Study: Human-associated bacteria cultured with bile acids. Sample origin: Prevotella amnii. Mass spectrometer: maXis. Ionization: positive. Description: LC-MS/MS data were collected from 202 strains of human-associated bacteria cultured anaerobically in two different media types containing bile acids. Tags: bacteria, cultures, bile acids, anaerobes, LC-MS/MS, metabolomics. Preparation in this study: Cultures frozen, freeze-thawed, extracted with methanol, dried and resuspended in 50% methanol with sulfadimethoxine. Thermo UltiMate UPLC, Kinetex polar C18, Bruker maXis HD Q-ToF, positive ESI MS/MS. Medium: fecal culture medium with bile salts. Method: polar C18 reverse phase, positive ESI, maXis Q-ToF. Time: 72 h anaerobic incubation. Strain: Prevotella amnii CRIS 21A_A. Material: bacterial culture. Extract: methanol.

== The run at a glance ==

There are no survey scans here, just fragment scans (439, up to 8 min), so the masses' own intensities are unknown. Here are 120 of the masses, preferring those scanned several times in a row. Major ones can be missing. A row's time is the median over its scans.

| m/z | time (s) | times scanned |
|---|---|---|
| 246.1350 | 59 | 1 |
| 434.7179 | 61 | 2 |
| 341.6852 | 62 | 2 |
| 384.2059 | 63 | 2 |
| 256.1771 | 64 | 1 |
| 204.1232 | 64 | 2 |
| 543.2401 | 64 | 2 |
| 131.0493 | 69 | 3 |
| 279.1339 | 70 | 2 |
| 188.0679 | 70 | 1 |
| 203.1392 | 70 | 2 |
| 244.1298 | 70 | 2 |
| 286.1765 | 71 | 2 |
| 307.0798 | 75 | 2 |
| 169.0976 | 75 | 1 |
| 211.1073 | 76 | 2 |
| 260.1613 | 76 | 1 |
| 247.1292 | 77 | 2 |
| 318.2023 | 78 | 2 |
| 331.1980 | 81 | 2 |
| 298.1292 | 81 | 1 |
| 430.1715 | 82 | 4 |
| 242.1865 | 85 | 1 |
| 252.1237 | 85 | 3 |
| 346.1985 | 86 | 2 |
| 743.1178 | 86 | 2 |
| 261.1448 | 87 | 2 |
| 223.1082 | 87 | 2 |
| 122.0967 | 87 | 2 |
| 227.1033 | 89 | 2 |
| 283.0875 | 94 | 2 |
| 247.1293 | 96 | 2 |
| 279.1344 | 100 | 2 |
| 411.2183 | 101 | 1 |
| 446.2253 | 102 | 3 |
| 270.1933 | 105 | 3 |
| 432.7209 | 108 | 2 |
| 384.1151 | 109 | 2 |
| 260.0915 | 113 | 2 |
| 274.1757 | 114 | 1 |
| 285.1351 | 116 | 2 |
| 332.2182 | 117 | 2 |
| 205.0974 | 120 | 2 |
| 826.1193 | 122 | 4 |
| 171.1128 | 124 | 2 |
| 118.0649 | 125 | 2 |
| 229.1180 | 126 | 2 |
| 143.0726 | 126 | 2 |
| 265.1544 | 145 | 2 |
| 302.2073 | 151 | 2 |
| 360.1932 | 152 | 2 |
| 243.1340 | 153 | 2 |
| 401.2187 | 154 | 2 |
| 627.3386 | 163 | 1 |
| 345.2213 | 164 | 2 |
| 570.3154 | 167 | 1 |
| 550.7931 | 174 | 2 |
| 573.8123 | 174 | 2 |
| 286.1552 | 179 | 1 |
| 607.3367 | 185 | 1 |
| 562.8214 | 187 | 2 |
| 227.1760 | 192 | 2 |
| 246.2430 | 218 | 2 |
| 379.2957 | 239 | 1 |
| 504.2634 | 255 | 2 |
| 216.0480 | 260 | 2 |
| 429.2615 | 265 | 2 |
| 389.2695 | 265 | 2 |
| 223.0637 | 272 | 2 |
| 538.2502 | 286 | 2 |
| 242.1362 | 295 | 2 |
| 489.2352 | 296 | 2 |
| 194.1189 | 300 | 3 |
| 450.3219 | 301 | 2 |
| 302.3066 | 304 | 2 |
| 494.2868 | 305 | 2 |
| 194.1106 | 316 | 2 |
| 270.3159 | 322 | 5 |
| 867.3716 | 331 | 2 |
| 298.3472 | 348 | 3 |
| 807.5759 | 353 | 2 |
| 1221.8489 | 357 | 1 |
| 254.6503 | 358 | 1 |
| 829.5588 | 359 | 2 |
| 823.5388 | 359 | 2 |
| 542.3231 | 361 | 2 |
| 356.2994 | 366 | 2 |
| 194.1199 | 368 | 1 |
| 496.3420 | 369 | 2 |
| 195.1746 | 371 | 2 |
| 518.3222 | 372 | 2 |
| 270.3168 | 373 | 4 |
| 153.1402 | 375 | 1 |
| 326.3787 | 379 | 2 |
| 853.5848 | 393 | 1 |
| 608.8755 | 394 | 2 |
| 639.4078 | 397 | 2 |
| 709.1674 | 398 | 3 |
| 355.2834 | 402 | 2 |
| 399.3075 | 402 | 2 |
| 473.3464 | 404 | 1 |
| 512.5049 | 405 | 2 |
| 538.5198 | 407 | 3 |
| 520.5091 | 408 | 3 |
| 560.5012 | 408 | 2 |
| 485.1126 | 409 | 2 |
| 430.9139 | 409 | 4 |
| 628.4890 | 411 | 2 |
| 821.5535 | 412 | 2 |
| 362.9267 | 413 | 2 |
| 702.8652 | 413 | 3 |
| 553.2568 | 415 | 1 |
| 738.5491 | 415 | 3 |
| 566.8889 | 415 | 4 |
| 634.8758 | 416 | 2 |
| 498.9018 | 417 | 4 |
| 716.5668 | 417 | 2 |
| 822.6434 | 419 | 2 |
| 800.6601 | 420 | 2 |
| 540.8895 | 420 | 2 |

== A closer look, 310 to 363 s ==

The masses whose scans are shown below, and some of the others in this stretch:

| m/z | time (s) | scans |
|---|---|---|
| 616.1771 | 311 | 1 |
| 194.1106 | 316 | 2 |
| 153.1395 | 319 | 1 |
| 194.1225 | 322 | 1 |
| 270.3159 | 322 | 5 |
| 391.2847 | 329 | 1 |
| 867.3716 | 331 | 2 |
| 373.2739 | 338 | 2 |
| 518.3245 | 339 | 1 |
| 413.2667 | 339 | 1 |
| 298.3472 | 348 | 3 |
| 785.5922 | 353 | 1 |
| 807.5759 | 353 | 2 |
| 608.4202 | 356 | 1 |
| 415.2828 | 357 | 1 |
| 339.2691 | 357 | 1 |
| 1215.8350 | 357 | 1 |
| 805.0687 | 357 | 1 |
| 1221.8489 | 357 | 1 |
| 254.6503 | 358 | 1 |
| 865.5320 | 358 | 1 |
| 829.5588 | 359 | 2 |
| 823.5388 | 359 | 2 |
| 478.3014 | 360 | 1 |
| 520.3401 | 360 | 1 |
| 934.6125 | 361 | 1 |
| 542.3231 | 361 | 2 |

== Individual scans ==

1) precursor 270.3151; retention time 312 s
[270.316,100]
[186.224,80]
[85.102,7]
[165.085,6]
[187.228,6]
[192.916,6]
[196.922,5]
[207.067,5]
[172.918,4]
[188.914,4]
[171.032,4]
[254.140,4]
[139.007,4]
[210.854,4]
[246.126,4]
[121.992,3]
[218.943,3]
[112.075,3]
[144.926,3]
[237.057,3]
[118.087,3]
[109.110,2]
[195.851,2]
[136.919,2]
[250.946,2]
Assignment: Tentative composition C18H40N+.

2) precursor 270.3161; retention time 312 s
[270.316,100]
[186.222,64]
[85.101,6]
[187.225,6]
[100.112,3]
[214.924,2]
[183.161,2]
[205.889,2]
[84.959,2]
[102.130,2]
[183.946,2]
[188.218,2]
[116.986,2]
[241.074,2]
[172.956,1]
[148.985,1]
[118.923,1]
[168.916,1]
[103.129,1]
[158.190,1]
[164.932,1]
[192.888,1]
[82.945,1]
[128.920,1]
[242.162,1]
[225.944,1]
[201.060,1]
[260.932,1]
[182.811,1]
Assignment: The ion is C18H40N+. A better scan would help confirm this.
Assigned peaks:
270.316 C18H40N+ precursor
186.222 C12H28N+
100.112 C6H14N+
85.101 C6H13+

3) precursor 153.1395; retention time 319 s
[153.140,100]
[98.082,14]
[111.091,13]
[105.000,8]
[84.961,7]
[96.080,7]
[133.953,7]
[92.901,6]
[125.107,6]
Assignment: The ion is C9H17N2+.

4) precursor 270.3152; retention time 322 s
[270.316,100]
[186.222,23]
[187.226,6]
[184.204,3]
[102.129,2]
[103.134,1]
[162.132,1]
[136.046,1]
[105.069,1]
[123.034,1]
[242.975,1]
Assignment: The ion is C18H40N+. Class: Organonitrogen compounds. A better scan would help confirm this.
Assigned peaks:
270.316 C18H40N+ precursor
186.222 C12H28N+

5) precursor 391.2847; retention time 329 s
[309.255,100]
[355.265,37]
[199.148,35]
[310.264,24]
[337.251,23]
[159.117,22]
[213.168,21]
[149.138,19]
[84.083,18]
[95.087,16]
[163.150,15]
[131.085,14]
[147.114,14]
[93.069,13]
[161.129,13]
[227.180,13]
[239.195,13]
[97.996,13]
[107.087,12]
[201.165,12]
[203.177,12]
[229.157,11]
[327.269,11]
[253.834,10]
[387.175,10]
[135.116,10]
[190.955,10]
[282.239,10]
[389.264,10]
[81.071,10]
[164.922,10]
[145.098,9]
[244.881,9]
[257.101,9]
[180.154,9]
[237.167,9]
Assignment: The ion is C24H39O4+.

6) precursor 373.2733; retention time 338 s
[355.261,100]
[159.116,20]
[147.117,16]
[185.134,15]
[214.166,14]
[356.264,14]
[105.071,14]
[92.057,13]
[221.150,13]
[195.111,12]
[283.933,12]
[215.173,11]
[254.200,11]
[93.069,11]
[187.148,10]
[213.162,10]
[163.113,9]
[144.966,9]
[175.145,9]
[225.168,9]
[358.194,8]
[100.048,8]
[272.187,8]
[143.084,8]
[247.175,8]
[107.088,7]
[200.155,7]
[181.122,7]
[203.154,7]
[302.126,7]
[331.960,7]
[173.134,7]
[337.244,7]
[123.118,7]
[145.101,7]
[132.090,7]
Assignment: The ion is C24H37O3+.

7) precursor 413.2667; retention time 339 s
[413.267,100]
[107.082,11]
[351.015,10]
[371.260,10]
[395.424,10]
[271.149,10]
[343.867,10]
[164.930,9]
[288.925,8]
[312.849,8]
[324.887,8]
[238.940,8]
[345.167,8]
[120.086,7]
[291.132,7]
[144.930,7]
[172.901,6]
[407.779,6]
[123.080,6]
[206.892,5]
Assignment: Tentative composition C24H38NaO4+. A better scan would help confirm this.

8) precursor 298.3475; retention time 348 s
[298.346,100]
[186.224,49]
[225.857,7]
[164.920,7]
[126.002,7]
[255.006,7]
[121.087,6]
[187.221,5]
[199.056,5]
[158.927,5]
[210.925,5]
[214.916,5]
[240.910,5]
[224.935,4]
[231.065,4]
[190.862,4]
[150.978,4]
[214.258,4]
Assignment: The ion is C20H44N+. A better scan would help confirm this.

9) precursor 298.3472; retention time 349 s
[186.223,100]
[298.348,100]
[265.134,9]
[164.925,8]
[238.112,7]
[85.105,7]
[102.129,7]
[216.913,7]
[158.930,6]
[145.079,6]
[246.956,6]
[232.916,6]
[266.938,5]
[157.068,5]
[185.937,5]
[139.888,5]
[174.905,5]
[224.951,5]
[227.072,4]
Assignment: Tentative composition C20H44N+.

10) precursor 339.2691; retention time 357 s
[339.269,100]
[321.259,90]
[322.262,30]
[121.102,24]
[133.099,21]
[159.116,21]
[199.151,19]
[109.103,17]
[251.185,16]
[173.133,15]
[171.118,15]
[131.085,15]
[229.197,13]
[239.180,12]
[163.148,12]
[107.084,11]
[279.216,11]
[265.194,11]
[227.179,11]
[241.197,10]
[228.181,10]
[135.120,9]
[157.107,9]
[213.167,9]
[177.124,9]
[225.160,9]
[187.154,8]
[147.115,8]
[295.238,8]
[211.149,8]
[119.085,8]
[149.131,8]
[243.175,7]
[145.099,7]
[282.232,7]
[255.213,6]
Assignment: Tentative composition C24H35O+.

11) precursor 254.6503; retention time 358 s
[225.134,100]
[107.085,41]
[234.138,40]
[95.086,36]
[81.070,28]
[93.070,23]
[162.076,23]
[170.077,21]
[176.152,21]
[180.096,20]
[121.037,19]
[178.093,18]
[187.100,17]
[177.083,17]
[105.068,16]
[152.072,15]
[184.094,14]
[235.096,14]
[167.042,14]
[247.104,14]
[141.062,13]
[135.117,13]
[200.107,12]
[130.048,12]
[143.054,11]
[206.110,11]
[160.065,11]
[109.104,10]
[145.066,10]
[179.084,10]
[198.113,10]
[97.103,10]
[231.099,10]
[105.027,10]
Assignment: Unknown.

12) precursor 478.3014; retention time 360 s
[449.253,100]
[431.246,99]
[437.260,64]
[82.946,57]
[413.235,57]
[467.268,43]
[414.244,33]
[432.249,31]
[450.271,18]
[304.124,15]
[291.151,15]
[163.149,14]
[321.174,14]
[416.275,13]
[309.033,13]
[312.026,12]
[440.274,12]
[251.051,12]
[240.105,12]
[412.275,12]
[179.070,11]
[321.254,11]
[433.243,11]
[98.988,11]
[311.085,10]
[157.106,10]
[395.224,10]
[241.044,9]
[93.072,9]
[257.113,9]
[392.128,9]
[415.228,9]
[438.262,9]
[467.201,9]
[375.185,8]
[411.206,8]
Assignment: Precursor loses C2H4 to 450.271, C2H7N to 433.243. Small ions: 163.149 C12H19+.

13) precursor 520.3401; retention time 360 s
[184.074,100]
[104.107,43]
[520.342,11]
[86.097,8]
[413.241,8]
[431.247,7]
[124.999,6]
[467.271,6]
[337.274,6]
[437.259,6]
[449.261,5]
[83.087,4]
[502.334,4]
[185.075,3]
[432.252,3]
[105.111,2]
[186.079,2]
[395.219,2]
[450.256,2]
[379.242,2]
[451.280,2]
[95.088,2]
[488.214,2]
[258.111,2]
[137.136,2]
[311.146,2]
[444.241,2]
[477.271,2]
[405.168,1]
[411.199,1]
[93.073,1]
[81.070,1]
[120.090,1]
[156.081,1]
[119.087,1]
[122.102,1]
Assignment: LPC 18:2, C26H50NO7P, [M+H]+; lysophosphatidylcholine by its class-specific fragments. The chain is known only by its carbons and double bonds.
Assigned peaks:
520.342 C26H51NO7P+ precursor
337.274 C21H37O3+
184.074 C5H15NO4P+
104.107 C5H14NO+
86.097 C5H12N+

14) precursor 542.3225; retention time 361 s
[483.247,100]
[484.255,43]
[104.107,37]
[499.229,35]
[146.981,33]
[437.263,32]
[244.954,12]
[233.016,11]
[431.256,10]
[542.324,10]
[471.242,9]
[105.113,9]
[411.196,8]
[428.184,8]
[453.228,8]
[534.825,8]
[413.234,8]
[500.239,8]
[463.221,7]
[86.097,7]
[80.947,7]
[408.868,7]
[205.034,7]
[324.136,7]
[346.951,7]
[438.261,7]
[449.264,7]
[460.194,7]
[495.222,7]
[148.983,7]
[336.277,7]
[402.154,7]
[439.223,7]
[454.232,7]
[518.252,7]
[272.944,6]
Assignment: Elutes with scan 13, and together they fit one molecule, C26H50NO7P, as [M+H]+ there and [M+Na]+ here. Probably LPC 18:2, C26H50NO7P, as [M+Na]+. Another ion of the same compound would help confirm this.
Assigned peaks:
542.324 C26H50NNaO7P+ precursor
483.247 C23H41NaO7P+
454.232 C21H38NNaO6P+
449.264 C20H43NaO7P+
439.223 C21H37NaO6P+
437.263 C19H43NaO7P+
428.184 C18H32NNaO7P+
324.136 C14H24NNaO4P+
146.981 C2H5NaO4P+
104.107 C5H14NO+
86.097 C5H12N+

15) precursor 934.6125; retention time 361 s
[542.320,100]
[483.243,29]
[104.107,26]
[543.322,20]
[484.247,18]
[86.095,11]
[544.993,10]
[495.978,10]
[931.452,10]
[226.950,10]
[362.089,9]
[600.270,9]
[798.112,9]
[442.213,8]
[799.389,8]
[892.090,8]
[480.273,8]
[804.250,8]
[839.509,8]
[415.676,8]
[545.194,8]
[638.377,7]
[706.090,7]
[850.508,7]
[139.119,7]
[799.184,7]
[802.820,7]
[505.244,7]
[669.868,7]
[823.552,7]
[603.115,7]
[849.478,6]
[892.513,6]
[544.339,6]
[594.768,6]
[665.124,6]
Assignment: Tentative composition C50H90NNaO11P+. Another ion of the same compound would help confirm this.
Assigned peaks:
362.089 C17H16NO8+
104.107 C5H14NO+

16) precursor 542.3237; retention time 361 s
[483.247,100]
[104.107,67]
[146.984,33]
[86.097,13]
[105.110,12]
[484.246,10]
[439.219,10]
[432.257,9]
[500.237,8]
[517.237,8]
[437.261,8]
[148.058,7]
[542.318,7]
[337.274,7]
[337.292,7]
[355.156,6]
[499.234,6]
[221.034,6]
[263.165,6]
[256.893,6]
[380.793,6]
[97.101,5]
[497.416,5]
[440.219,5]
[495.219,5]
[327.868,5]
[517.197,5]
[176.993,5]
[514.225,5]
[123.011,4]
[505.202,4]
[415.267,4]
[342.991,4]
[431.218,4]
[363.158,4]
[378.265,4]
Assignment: Appears at about the same time as scan 13, and the two masses fit one molecule, C26H50NO7P, as [M+H]+ there and [M+Na]+ here. Probably LPC 18:2, C26H50NO7P, as [M+Na]+. Another ion of the same compound would help confirm this.
Assigned peaks:
542.318 C26H50NNaO7P+ precursor
484.246 C22H40NNaO7P+
483.247 C23H41NaO7P+
440.219 C20H36NNaO6P+
337.292 C25H37+
263.165 C16H23O3+
176.993 C3H7NaO5P+
146.984 C4H4O4P+
104.107 C5H14NO+
97.101 C7H13+
86.097 C5H12N+

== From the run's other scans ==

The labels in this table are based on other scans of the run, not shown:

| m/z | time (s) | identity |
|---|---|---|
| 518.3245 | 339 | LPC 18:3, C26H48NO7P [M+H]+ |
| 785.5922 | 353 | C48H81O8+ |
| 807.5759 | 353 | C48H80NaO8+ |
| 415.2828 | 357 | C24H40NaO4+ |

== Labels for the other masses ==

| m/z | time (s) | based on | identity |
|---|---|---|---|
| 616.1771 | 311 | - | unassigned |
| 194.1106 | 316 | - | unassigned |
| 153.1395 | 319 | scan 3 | probably C9H17N2+ |
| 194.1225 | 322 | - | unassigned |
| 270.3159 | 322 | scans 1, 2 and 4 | tentatively C18H40N+ |
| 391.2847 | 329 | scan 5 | probably C24H39O4+ |
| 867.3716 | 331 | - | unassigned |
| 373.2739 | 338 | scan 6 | probably C24H37O3+ |
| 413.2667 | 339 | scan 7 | tentatively C24H38NaO4+ |
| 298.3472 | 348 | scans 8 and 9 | probably C20H44N+ |
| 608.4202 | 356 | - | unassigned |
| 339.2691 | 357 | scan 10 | tentatively C24H35O+ |
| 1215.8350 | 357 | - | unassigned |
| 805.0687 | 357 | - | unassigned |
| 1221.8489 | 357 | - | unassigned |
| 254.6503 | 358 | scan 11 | unassigned |
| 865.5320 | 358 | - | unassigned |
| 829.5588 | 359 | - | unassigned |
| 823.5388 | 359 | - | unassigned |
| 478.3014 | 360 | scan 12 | unassigned |
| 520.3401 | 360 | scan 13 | LPC 18:2, C26H50NO7P [M+H]+ |
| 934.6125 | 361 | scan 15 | tentatively C50H90NNaO11P+ |
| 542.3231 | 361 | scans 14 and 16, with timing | probably [M+Na]+ of the molecule that gives 520.3401 (LPC 18:2) |

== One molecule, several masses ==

- At 360 s, 2 masses probably come from one molecule, LPC 18:2 (C26H50NO7P): 520.3401 [M+H]+ and 542.3231 [M+Na]+.